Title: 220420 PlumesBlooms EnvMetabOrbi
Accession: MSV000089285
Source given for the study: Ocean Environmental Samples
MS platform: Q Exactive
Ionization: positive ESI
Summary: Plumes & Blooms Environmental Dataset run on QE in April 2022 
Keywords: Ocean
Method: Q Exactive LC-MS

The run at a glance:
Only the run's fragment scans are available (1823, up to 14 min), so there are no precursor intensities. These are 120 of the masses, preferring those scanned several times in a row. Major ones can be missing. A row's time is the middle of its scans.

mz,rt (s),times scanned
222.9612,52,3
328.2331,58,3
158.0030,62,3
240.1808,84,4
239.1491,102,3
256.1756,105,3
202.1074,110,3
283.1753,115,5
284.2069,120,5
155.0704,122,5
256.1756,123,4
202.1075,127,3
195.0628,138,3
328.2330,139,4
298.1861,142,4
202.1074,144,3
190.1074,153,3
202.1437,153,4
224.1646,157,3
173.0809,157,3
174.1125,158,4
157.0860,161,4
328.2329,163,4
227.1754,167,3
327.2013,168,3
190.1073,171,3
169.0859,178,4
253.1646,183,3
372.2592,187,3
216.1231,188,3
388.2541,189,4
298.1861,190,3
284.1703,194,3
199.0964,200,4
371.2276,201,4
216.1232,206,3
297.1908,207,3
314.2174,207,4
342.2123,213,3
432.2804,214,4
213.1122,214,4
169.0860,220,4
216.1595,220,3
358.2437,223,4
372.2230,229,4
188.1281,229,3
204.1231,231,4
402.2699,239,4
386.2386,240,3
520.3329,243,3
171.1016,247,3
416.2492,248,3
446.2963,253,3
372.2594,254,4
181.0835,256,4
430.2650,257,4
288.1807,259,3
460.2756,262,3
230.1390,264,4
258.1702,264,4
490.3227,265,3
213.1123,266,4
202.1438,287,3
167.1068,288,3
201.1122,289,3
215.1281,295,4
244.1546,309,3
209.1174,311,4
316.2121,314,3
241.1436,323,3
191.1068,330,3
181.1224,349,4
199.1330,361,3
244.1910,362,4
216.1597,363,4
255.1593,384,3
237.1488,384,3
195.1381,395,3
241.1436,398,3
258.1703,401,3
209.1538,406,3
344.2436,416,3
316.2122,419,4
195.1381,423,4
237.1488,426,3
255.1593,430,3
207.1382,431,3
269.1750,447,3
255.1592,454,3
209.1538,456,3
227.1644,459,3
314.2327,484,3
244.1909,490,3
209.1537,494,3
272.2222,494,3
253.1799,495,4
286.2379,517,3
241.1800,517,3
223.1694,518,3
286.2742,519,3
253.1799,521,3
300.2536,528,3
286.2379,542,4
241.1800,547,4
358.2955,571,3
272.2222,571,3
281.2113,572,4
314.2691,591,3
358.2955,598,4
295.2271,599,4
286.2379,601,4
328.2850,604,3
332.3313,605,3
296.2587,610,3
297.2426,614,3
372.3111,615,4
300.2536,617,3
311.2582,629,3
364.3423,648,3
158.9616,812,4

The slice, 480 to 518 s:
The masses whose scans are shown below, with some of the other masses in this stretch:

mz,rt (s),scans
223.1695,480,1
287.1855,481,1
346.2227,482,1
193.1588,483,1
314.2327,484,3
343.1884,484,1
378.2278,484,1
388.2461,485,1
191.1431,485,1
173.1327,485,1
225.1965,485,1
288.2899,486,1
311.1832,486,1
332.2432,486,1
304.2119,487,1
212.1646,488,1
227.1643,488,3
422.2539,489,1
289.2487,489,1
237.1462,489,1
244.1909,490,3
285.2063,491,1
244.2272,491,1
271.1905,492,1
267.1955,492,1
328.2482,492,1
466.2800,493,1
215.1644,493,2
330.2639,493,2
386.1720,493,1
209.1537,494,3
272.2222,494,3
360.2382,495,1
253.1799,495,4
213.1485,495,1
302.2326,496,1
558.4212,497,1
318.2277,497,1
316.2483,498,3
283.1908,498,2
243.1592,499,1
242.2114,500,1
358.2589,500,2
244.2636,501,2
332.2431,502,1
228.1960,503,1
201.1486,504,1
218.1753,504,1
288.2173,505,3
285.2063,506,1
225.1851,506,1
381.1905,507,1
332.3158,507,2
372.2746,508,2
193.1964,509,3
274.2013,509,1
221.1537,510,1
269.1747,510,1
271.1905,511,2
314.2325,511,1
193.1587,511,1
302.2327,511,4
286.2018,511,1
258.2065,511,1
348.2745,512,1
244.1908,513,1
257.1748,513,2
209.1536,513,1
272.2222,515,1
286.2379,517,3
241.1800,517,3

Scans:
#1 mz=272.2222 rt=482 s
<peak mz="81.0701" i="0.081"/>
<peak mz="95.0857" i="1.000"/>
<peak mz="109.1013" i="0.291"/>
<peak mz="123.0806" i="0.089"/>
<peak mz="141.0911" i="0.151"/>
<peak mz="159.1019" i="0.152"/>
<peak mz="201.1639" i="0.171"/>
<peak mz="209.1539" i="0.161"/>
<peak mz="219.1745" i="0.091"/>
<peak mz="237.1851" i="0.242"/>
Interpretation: Composition C15H30NO3+; not identified further.
Fragment ions: 81.0701 = C6H9+; 95.0857 = C7H11+; 109.1013 = C8H13+; 123.0806 = C8H11O+; 141.0911 = C8H13O2+; 159.1019 = C8H15O3+; 201.1639 = C15H21+; 209.1539 = C13H21O2+; 219.1745 = C15H23O+ loss of 2 H2O + NH3; 237.1851 = C15H25O2+ loss of H2O + NH3

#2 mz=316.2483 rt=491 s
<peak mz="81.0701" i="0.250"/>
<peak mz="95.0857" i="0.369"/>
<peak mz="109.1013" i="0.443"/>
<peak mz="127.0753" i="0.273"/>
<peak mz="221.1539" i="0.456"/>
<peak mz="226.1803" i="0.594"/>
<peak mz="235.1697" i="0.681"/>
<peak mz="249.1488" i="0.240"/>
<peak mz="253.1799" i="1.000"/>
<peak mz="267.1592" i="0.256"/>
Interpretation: Composition C17H34NO4+; not identified further.
Fragment ions: 81.0701 = C6H9+; 95.0857 = C7H11+; 109.1013 = C8H13+; 127.0753 = C7H11O2+; 221.1539 = C14H21O2+; 226.1803 = C13H24NO2+ loss of C4H10O2; 235.1697 = C15H23O2+; 253.1799 = C15H25O3+

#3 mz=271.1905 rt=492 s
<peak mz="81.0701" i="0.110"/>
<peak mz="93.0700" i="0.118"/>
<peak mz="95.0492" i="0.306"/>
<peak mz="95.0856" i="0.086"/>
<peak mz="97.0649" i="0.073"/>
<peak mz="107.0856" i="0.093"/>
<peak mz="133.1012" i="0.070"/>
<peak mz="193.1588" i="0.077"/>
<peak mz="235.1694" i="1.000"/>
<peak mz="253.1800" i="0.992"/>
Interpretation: Composition C15H27O4+; not identified further.
Fragment ions: 81.0701 = C6H9+; 93.0700 = C7H9+; 95.0492 = C6H7O+; 95.0856 = C7H11+; 97.0649 = C6H9O+; 107.0856 = C8H11+; 193.1588 = C13H21O+ loss of C2H6O3; 235.1694 = C15H23O2+ loss of 2 H2O; 253.1800 = C15H25O3+ loss of H2O

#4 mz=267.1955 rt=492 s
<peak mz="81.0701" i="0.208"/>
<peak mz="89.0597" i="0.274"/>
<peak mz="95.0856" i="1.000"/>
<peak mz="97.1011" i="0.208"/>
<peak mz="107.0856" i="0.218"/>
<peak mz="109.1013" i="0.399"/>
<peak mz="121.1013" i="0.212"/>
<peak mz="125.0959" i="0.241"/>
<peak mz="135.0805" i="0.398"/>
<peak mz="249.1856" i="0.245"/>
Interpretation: Composition C16H27O3+; not identified further.
Fragment ions: 81.0701 = C6H9+; 95.0856 = C7H11+; 97.1011 = C7H13+; 107.0856 = C8H11+; 109.1013 = C8H13+; 125.0959 = C8H13O+; 135.0805 = C9H11O+; 249.1856 = C16H25O2+ loss of H2O

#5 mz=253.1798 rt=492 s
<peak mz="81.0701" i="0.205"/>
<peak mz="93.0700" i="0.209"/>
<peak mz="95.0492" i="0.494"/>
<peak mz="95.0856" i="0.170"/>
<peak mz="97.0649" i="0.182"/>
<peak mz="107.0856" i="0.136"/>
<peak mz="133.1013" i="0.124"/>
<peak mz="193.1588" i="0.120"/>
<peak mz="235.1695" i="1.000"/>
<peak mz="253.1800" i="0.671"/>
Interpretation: Composition C15H25O3+; not identified further.
Fragment ions: 81.0701 = C6H9+; 93.0700 = C7H9+; 95.0492 = C6H7O+; 95.0856 = C7H11+; 97.0649 = C6H9O+; 107.0856 = C8H11+; 193.1588 = C13H21O+ loss of C2H4O2; 235.1695 = C15H23O2+ loss of H2O; 253.1800 = C15H25O3+ (precursor)

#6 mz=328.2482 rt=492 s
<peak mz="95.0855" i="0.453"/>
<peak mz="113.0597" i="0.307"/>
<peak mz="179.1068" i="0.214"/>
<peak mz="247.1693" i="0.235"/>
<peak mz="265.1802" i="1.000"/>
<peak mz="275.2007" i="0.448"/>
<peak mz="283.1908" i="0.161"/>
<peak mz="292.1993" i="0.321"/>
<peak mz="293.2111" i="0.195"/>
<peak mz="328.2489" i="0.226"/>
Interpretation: Likely formula C18H30O4 ([M+NH4]+, ion C18H34NO4+).
Fragment ions: 95.0855 = C7H11+; 113.0597 = C6H9O2+; 179.1068 = C11H15O2+; 247.1693 = C16H23O2+; 265.1802 = C16H25O3+; 275.2007 = C18H27O2+ loss of 2 H2O + NH3; 283.1908 = C16H27O4+ loss of C2H7N; 293.2111 = C18H29O3+ loss of H2O + NH3; 328.2489 = C18H34NO4+ (precursor)

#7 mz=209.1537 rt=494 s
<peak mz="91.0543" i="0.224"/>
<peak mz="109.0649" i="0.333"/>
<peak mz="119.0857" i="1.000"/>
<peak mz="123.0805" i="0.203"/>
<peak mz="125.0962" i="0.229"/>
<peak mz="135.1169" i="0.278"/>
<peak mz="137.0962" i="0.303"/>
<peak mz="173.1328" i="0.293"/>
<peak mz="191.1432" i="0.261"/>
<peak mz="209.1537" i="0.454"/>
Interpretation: Composition C13H21O2+; not identified further.
Fragment ions: 91.0543 = C7H7+; 109.0649 = C7H9O+; 119.0857 = C9H11+ loss of C4H10O2; 123.0805 = C8H11O+ loss of C5H10O; 125.0962 = C8H13O+ loss of C5H8O; 135.1169 = C10H15+ loss of C3H6O2; 137.0962 = C9H13O+ loss of C4H8O; 173.1328 = C13H17+ loss of 2 H2O; 191.1432 = C13H19O+ loss of H2O; 209.1537 = C13H21O2+ (precursor)

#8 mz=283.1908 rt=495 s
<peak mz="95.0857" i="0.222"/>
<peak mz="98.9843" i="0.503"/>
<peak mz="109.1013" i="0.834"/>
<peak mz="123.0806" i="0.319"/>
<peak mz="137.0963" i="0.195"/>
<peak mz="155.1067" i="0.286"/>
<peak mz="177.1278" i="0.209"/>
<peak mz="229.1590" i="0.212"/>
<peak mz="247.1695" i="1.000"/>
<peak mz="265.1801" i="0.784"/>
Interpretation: Composition C16H27O4+; not identified further.
Fragment ions: 95.0857 = C7H11+; 109.1013 = C8H13+; 123.0806 = C8H11O+; 137.0963 = C9H13O+; 155.1067 = C9H15O2+; 177.1278 = C12H17O+; 229.1590 = C16H21O+ loss of 3 H2O; 247.1695 = C16H23O2+ loss of 2 H2O; 265.1801 = C16H25O3+ loss of H2O

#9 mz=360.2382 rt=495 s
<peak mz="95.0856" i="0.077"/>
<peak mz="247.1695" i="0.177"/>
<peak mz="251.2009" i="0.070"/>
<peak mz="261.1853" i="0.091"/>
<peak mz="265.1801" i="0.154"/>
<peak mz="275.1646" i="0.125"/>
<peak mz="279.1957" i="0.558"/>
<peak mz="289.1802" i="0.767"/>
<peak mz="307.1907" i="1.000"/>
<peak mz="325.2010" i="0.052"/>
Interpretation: Likely formula C18H30O6 ([M+NH4]+, ion C18H34NO6+).
Fragment ions: 95.0856 = C7H11+; 247.1695 = C16H23O2+; 251.2009 = C16H27O2+; 261.1853 = C17H25O2+; 265.1801 = C16H25O3+; 275.1646 = C17H23O3+; 279.1957 = C17H27O3+; 289.1802 = C18H25O3+; 307.1907 = C18H27O4+ loss of 2 H2O + NH3; 325.2010 = C18H29O5+ loss of H2O + NH3

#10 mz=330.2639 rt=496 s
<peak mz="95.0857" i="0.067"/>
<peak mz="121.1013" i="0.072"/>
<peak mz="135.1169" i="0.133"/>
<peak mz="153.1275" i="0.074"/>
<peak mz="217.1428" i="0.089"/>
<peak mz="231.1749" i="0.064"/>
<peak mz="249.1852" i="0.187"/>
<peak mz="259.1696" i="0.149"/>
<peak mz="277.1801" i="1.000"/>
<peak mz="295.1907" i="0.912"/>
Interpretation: Best ion formula, uncertain: C18H36NO4+. This scan alone may not settle the call. Some main peaks are unassigned, so the spectrum may be mixed.

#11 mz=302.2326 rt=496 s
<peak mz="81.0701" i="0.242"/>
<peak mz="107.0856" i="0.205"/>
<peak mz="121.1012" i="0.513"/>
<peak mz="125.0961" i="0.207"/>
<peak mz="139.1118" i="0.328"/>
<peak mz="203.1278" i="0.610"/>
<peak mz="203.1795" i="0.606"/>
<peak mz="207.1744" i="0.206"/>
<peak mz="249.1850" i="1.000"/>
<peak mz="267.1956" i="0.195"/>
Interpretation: Likely formula C16H28O4 ([M+NH4]+, ion C16H32NO4+).
Fragment ions: 81.0701 = C6H9+; 107.0856 = C8H11+; 125.0961 = C8H13O+; 139.1118 = C9H15O+; 203.1278 = C10H19O4+ loss of C6H13N; 203.1795 = C15H23+; 207.1744 = C14H23O+; 249.1850 = C16H25O2+ loss of 2 H2O + NH3; 267.1956 = C16H27O3+ loss of H2O + NH3

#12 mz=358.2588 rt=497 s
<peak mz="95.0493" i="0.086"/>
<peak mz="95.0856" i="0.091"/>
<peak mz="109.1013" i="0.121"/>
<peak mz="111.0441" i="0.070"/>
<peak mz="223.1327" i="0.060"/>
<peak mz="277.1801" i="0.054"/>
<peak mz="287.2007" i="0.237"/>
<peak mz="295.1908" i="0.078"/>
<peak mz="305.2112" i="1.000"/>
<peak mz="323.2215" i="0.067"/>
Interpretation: Likely formula C19H32O5 ([M+NH4]+, ion C19H36NO5+).
Fragment ions: 95.0493 = C6H7O+; 95.0856 = C7H11+; 109.1013 = C8H13+; 111.0441 = C6H7O2+; 277.1801 = C17H25O3+; 287.2007 = C19H27O2+; 295.1908 = C17H27O4+; 305.2112 = C19H29O3+ loss of 2 H2O + NH3; 323.2215 = C19H31O4+ loss of H2O + NH3

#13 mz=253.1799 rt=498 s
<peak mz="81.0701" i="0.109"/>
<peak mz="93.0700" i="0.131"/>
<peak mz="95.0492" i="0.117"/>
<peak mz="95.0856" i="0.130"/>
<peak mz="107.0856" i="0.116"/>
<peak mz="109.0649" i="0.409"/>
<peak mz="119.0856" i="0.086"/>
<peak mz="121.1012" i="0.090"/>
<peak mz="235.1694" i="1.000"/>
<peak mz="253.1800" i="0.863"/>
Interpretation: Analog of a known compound (CC1=C(CCC(C)CC(=O)O)C2(C)CCCC(C)(C)C2C(=O)C1); mass difference -68.0626, -C5H8. That gives C15H24O3 ([M+H]+). The formula is firmer than the structure.
Fragment ions: 81.0701 = C6H9+; 93.0700 = C7H9+; 95.0492 = C6H7O+; 95.0856 = C7H11+; 107.0856 = C8H11+; 109.0649 = C7H9O+; 119.0856 = C9H11+; 235.1694 = C15H23O2+ loss of H2O; 253.1800 = C15H25O3+ (precursor)

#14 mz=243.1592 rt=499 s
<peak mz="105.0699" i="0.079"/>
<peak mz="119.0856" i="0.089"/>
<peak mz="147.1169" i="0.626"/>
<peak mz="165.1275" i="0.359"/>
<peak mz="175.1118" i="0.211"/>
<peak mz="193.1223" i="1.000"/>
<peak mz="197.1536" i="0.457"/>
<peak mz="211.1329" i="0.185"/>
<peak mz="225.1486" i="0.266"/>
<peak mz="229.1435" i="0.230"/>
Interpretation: Likely formula C13H22O4 ([M+H]+, ion C13H23O4+).
Fragment ions: 105.0699 = C8H9+; 119.0856 = C9H11+; 147.1169 = C11H15+; 165.1275 = C11H17O+ loss of C2H6O3; 175.1118 = C12H15O+; 193.1223 = C12H17O2+; 197.1536 = C12H21O2+ loss of CH2O2; 211.1329 = C12H19O3+ loss of CH4O; 225.1486 = C13H21O3+ loss of H2O; 229.1435 = C12H21O4+ loss of CH2

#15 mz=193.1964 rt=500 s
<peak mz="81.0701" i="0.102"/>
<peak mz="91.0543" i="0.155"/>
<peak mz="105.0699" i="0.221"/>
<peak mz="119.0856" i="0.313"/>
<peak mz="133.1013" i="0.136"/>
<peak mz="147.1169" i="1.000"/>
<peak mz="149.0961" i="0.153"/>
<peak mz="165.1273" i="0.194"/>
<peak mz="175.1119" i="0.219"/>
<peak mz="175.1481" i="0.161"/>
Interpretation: Best ion formula, uncertain: C14H25+. Some main peaks are unassigned, so the spectrum may be mixed.

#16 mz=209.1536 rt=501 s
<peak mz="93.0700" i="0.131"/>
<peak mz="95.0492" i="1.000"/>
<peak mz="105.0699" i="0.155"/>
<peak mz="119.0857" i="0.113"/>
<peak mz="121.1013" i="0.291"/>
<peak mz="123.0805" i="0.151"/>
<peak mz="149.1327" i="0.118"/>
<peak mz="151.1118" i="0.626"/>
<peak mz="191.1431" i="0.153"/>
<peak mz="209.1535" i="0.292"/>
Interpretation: Composition C13H21O2+; not identified further.
Fragment ions: 93.0700 = C7H9+; 95.0492 = C6H7O+; 105.0699 = C8H9+; 119.0857 = C9H11+ loss of C4H10O2; 123.0805 = C8H11O+ loss of C5H10O; 149.1327 = C11H17+ loss of C2H4O2; 151.1118 = C10H15O+ loss of C3H6O; 191.1431 = C13H19O+ loss of H2O; 209.1535 = C13H21O2+ (precursor)

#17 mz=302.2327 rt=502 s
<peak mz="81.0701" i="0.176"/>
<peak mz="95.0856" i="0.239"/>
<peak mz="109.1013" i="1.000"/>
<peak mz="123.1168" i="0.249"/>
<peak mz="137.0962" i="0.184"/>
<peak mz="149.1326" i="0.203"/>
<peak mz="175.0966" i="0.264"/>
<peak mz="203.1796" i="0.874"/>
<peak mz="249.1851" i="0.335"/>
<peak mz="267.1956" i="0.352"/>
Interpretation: Likely formula C16H28O4 ([M+NH4]+, ion C16H32NO4+).
Fragment ions: 81.0701 = C6H9+; 95.0856 = C7H11+; 109.1013 = C8H13+; 123.1168 = C9H15+; 137.0962 = C9H13O+; 149.1326 = C11H17+; 175.0966 = C8H15O4+; 203.1796 = C15H23+; 249.1851 = C16H25O2+ loss of 2 H2O + NH3; 267.1956 = C16H27O3+ loss of H2O + NH3

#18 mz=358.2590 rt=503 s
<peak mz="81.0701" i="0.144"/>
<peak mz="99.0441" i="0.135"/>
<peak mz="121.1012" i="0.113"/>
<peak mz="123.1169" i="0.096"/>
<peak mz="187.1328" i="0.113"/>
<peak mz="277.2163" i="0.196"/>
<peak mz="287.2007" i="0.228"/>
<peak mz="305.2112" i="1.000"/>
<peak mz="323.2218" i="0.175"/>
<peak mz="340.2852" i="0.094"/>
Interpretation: Likely formula C19H32O5 ([M+NH4]+, ion C19H36NO5+).
Fragment ions: 81.0701 = C6H9+; 99.0441 = C5H7O2+; 123.1169 = C9H15+; 187.1328 = C10H19O3+; 277.2163 = C18H29O2+; 287.2007 = C19H27O2+; 305.2112 = C19H29O3+ loss of 2 H2O + NH3; 323.2218 = C19H31O4+ loss of H2O + NH3

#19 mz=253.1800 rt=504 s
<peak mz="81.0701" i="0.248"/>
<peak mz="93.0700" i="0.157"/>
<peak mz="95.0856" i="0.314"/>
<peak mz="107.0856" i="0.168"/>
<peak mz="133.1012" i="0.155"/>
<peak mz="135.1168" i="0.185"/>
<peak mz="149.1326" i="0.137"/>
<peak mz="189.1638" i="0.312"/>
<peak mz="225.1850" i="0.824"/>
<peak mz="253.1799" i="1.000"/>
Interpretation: Composition C15H25O3+; not identified further.
Fragment ions: 81.0701 = C6H9+; 93.0700 = C7H9+; 95.0856 = C7H11+; 107.0856 = C8H11+; 135.1168 = C10H15+; 149.1326 = C11H17+; 189.1638 = C14H21+ loss of CH2O2 + H2O; 225.1850 = C14H25O2+ loss of CO; 253.1799 = C15H25O3+ (precursor)

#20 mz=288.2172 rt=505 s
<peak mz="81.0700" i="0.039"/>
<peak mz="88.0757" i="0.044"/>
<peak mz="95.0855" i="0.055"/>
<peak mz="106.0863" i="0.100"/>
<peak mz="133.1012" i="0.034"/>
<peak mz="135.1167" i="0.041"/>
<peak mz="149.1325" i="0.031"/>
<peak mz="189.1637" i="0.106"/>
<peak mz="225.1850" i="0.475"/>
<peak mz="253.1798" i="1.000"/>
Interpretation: Composition C15H30NO4+; not identified further.
Fragment ions: 95.0855 = C7H11+; 135.1167 = C10H15+; 189.1637 = C14H21+; 225.1850 = C14H25O2+ loss of CH5NO2; 253.1798 = C15H25O3+ loss of H2O + NH3

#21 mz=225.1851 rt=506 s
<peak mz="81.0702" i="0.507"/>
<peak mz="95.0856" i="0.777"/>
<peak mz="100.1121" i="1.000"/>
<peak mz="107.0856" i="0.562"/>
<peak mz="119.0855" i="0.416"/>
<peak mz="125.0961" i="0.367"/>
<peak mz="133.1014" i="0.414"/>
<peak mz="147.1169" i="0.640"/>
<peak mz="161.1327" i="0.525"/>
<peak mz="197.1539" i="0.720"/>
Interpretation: Composition C14H25O2+; not identified further.
Fragment ions: 81.0702 = C6H9+; 95.0856 = C7H11+; 107.0856 = C8H11+; 119.0855 = C9H11+; 125.0961 = C8H13O+; 147.1169 = C11H15+; 161.1327 = C12H17+; 197.1539 = C12H21O2+ loss of C2H4

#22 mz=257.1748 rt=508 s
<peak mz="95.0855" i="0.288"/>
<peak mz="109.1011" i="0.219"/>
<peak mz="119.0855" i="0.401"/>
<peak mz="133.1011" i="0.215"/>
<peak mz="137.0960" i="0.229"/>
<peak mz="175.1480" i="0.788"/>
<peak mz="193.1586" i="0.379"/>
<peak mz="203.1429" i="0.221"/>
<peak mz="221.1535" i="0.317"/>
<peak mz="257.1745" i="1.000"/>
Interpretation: Composition C14H25O4+; not identified further. Class: Fatty Acyls.
Fragment ions: 95.0855 = C7H11+; 109.1011 = C8H13+; 119.0855 = C9H11+; 137.0960 = C9H13O+; 175.1480 = C13H19+; 193.1586 = C13H21O+ loss of CH2O2 + H2O; 203.1429 = C14H19O+ loss of 3 H2O; 221.1535 = C14H21O2+ loss of 2 H2O; 257.1745 = C14H25O4+ (precursor)

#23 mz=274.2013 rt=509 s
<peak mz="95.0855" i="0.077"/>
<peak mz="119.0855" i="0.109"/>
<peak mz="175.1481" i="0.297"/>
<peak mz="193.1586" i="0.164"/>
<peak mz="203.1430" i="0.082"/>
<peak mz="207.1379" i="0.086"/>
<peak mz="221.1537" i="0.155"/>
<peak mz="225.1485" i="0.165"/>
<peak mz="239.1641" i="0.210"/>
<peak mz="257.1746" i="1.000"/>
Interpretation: Likely formula C14H24O4 ([M+NH4]+, ion C14H28NO4+). Class: Fatty Acyls.
Fragment ions: 95.0855 = C7H11+; 119.0855 = C9H11+; 175.1481 = C13H19+; 193.1586 = C13H21O+; 203.1430 = C14H19O+; 207.1379 = C13H19O2+; 221.1537 = C14H21O2+ loss of 2 H2O + NH3; 225.1485 = C13H21O3+; 239.1641 = C14H23O3+ loss of H2O + NH3; 257.1746 = C14H25O4+ loss of NH3

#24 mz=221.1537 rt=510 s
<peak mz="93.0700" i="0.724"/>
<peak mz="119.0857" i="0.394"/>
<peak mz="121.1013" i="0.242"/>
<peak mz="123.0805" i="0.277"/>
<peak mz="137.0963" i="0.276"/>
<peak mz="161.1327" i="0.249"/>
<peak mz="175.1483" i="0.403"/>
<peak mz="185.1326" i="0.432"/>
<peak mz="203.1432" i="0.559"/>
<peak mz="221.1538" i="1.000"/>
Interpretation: Composition C14H21O2+; not identified further.
Fragment ions: 93.0700 = C7H9+; 119.0857 = C9H11+; 123.0805 = C8H11O+ loss of C6H10O; 137.0963 = C9H13O+ loss of C5H8O; 161.1327 = C12H17+ loss of C2H4O2; 175.1483 = C13H19+ loss of CH2O2; 185.1326 = C14H17+ loss of 2 H2O; 203.1432 = C14H19O+ loss of H2O; 221.1538 = C14H21O2+ (precursor)

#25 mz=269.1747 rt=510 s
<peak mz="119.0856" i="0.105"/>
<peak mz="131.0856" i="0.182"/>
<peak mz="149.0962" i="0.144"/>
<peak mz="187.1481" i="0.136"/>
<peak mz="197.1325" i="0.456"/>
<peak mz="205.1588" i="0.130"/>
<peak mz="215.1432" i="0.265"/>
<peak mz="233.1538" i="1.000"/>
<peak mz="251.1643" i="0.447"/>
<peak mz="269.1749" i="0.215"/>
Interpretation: Composition C15H25O4+; not identified further.
Fragment ions: 119.0856 = C9H11+; 131.0856 = C10H11+; 149.0962 = C10H13O+; 187.1481 = C14H19+; 197.1325 = C15H17+; 205.1588 = C14H21O+ loss of CH2O2 + H2O; 215.1432 = C15H19O+ loss of 3 H2O; 233.1538 = C15H21O2+ loss of 2 H2O; 251.1643 = C15H23O3+ loss of H2O; 269.1749 = C15H25O4+ (precursor)

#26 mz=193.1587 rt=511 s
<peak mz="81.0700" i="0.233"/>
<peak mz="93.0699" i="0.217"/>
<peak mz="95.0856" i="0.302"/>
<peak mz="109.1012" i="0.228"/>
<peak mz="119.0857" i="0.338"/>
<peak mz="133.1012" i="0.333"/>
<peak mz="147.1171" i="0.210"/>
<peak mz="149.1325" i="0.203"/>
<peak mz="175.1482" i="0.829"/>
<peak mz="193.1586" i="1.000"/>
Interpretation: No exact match. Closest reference: 12-Hydroxy lauric acid, O=C(O)CCCCCCCCCCCO ([M+H-2H2O]+ 181.1587), shifted by +12.0000 (+C). That gives C13H21O+. Treat the relationship as a lead only.
Fragment ions: 81.0700 = C6H9+; 93.0699 = C7H9+; 95.0856 = C7H11+ loss of C6H10O; 109.1012 = C8H13+ loss of C5H8O; 119.0857 = C9H11+ loss of C4H10O; 147.1171 = C11H15+ loss of C2H6O; 149.1325 = C11H17+ loss of C2H4O; 175.1482 = C13H19+ loss of H2O; 193.1586 = C13H21O+ (precursor)

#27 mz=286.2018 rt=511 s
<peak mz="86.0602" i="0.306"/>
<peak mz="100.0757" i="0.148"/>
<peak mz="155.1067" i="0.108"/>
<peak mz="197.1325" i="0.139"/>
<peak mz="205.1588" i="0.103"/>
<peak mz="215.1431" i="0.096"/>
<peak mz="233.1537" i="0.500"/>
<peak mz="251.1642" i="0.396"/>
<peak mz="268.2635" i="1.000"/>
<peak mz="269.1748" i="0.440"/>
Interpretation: Best ion formula, uncertain: C15H28NO4+. This ion alone may not settle the call.
Fragment ions: 155.1067 = C9H15O2+; 197.1325 = C15H17+; 205.1588 = C14H21O+; 215.1431 = C15H19O+; 233.1537 = C15H21O2+ loss of 2 H2O + NH3; 251.1642 = C15H23O3+ loss of H2O + NH3; 269.1748 = C15H25O4+ loss of NH3

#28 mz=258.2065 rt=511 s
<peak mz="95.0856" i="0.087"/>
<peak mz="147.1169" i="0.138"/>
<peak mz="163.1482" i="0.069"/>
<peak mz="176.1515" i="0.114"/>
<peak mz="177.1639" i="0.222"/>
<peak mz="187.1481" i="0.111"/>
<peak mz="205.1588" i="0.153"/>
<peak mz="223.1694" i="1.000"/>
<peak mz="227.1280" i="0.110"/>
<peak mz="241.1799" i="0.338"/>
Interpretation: Likely formula C14H24O3 ([M+NH4]+, ion C14H28NO3+).
Fragment ions: 95.0856 = C7H11+; 147.1169 = C11H15+; 163.1482 = C12H19+; 177.1639 = C13H21+; 187.1481 = C14H19+; 205.1588 = C14H21O+ loss of 2 H2O + NH3; 223.1694 = C14H23O2+ loss of H2O + NH3; 241.1799 = C14H25O3+ loss of NH3

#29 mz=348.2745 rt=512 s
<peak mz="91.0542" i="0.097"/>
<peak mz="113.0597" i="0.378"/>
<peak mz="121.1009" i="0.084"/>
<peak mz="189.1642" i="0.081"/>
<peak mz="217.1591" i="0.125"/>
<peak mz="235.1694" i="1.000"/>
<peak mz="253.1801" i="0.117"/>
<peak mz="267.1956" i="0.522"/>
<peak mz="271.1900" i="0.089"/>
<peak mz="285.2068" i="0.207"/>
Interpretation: Best ion formula, uncertain: C18H38NO5+.
Fragment ions: 91.0542 = C7H7+; 113.0597 = C6H9O2+; 189.1642 = C14H21+; 217.1591 = C15H21O+; 235.1694 = C15H23O2+; 253.1801 = C15H25O3+; 267.1956 = C16H27O3+; 271.1900 = C15H27O4+; 285.2068 = C16H29O4+

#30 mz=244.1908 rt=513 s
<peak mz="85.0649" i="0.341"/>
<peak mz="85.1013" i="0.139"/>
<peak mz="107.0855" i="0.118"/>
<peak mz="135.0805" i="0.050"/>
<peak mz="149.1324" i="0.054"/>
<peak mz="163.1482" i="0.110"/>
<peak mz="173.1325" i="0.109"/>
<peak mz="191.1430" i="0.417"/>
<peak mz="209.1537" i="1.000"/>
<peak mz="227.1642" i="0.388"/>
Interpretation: Composition C13H26NO3+; not identified further.
Fragment ions: 85.0649 = C5H9O+; 85.1013 = C6H13+; 107.0855 = C8H11+; 149.1324 = C11H17+; 163.1482 = C12H19+; 173.1325 = C13H17+; 191.1430 = C13H19O+ loss of 2 H2O + NH3; 209.1537 = C13H21O2+ loss of H2O + NH3; 227.1642 = C13H23O3+ loss of NH3

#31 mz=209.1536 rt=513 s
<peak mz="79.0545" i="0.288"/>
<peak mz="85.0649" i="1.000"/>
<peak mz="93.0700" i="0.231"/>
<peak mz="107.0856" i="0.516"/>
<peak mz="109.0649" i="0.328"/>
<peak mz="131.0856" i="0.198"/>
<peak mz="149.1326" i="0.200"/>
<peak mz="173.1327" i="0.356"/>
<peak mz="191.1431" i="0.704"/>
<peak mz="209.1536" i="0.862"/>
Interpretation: Composition C13H21O2+; not identified further.
Fragment ions: 79.0545 = C6H7+; 85.0649 = C5H9O+; 93.0700 = C7H9+; 107.0856 = C8H11+; 109.0649 = C7H9O+; 131.0856 = C10H11+; 149.1326 = C11H17+ loss of C2H4O2; 173.1327 = C13H17+ loss of 2 H2O; 191.1431 = C13H19O+ loss of H2O; 209.1536 = C13H21O2+ (precursor)

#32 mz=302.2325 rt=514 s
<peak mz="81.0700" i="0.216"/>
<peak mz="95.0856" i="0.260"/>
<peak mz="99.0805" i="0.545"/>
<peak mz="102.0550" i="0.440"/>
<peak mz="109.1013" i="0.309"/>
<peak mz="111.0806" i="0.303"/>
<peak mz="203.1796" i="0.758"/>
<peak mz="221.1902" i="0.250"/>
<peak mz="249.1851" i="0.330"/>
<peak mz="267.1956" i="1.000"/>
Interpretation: Composition C16H32NO4+; not identified further.
Fragment ions: 81.0700 = C6H9+; 95.0856 = C7H11+; 99.0805 = C6H11O+; 109.1013 = C8H13+; 111.0806 = C7H11O+; 203.1796 = C15H23+; 221.1902 = C15H25O+; 249.1851 = C16H25O2+ loss of 2 H2O + NH3; 267.1956 = C16H27O3+ loss of H2O + NH3

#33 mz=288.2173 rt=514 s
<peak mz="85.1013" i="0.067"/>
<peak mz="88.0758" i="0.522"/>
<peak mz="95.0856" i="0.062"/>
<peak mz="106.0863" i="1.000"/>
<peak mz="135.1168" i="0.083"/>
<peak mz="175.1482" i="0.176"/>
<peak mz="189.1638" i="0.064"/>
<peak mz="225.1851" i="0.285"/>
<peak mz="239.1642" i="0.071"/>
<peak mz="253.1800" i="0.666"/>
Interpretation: Composition C15H30NO4+; not identified further.
Fragment ions: 85.1013 = C6H13+; 95.0856 = C7H11+; 135.1168 = C10H15+; 175.1482 = C13H19+; 189.1638 = C14H21+; 225.1851 = C14H25O2+ loss of CH5NO2; 239.1642 = C14H23O3+; 253.1800 = C15H25O3+ loss of H2O + NH3

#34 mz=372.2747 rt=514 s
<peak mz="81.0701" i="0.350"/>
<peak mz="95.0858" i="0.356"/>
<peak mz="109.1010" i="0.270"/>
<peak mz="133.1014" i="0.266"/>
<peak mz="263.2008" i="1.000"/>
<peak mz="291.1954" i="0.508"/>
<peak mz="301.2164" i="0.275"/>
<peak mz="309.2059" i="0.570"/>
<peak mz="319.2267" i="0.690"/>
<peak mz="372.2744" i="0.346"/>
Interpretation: Likely formula C20H34O5 ([M+NH4]+, ion C20H38NO5+).
Fragment ions: 81.0701 = C6H9+; 95.0858 = C7H11+; 109.1010 = C8H13+; 263.2008 = C17H27O2+; 291.1954 = C18H27O3+; 301.2164 = C20H29O2+; 309.2059 = C18H29O4+; 319.2267 = C20H31O3+ loss of 2 H2O + NH3; 372.2744 = C20H38NO5+ (precursor)

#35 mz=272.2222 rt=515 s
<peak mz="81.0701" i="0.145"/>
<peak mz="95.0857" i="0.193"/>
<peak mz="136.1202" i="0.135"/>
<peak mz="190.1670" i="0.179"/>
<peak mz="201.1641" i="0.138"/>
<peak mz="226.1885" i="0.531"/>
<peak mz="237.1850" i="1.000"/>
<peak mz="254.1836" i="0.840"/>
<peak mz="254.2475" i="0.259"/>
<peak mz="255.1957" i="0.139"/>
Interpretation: Composition C15H30NO3+; not identified further.
Fragment ions: 81.0701 = C6H9+; 95.0857 = C7H11+; 201.1641 = C15H21+; 237.1850 = C15H25O2+ loss of H2O + NH3; 255.1957 = C15H27O3+ loss of NH3

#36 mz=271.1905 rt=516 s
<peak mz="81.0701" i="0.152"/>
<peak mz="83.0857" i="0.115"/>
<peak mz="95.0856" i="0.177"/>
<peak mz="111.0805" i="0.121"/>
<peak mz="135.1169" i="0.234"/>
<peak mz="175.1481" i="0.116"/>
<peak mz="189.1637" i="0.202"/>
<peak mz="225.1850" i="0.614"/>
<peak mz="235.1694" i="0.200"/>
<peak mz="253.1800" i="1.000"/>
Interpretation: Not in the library, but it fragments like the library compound (CC(C(=O)O)=C1CCC2(C)CCC(O)C(C)C2C1=O) offset by +4.0313 = +H4. Likely C15H26O4, observed as [M+H]+. The formula is firmer than the structure.
Fragment ions: 81.0701 = C6H9+; 83.0857 = C6H11+; 95.0856 = C7H11+; 111.0805 = C7H11O+; 135.1169 = C10H15+; 175.1481 = C13H19+; 189.1637 = C14H21+; 225.1850 = C14H25O2+ loss of CH2O2; 235.1694 = C15H23O2+ loss of 2 H2O; 253.1800 = C15H25O3+ loss of H2O

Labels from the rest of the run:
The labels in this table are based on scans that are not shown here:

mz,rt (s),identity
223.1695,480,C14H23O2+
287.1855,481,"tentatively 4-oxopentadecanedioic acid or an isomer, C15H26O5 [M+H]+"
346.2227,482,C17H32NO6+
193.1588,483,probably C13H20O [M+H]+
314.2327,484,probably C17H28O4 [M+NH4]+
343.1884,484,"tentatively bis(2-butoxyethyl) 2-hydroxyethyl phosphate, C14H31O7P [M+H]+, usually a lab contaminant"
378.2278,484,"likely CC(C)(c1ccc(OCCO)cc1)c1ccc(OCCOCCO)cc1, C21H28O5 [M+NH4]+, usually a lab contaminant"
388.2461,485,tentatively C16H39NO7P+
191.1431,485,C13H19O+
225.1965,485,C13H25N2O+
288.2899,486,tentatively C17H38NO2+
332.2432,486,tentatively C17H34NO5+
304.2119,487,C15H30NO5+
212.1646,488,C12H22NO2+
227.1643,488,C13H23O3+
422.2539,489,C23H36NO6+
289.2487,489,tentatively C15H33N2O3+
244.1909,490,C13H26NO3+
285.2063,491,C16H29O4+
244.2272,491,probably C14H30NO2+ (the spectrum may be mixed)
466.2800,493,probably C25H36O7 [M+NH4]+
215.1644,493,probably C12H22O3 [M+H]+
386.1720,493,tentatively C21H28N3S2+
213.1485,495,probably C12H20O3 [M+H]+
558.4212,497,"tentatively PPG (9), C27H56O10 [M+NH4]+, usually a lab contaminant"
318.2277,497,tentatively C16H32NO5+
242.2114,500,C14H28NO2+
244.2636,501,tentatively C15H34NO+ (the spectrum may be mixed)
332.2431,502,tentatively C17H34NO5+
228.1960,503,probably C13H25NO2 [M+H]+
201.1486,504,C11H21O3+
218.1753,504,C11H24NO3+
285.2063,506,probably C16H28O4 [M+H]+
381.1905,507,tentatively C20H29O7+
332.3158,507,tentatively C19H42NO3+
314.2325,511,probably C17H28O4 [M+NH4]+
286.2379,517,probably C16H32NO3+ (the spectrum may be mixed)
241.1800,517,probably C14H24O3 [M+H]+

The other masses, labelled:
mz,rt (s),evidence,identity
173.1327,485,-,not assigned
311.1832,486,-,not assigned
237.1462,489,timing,probably [M+Na]+ of the molecule that gives 215.1644 (C12H22O3)
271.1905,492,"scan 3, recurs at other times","C15H27O4+ (perhaps background, or a peak's tail)"
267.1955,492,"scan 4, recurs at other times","C16H27O3+ (perhaps background, or a peak's tail)"
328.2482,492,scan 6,probably C18H30O4 [M+NH4]+
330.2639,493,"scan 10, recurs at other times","tentatively C18H36NO4+ (the spectrum may be mixed) (perhaps background, or a peak's tail)"
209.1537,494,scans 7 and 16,C13H21O2+
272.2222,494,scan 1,C15H30NO3+
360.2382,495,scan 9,probably C18H30O6 [M+NH4]+
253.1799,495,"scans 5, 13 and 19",probably C15H24O3 [M+H]+
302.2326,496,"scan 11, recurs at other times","probably C16H28O4 [M+NH4]+ (perhaps background, or a peak's tail)"
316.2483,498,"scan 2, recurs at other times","C17H34NO4+ (perhaps background, or a peak's tail)"
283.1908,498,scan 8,C16H27O4+
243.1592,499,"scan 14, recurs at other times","probably C13H22O4 [M+H]+ (perhaps background, or a peak's tail)"
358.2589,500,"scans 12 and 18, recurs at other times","probably C19H32O5 [M+NH4]+ (perhaps background, or a peak's tail)"
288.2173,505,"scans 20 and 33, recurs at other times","C15H30NO4+ (perhaps background, or a peak's tail)"
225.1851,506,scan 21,C14H25O2+
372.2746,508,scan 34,probably C20H34O5 [M+NH4]+
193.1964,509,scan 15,tentatively C14H25+ (the spectrum may be mixed)
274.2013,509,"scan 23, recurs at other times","probably C14H24O4 [M+NH4]+ (perhaps background, or a peak's tail)"
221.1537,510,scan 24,C14H21O2+
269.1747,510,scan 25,C15H25O4+
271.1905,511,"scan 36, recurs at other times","probably C15H26O4 [M+H]+ (perhaps background, or a peak's tail)"
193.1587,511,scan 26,C13H21O+
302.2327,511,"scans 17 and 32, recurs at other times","probably C16H28O4 [M+NH4]+ (perhaps background, or a peak's tail)"
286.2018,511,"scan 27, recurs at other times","tentatively C15H28NO4+ (perhaps background, or a peak's tail)"
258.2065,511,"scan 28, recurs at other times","probably C14H24O3 [M+NH4]+ (perhaps background, or a peak's tail)"
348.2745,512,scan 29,tentatively C18H38NO5+
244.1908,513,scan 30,C13H26NO3+
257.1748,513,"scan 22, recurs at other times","C14H25O4+ (perhaps background, or a peak's tail)"
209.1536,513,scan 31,C13H21O2+
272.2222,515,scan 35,C15H30NO3+

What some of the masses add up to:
- At 493 s, 2 masses probably come from one molecule, C12H22O3: 215.1644 [M+H]+ and 237.1462 [M+Na]+.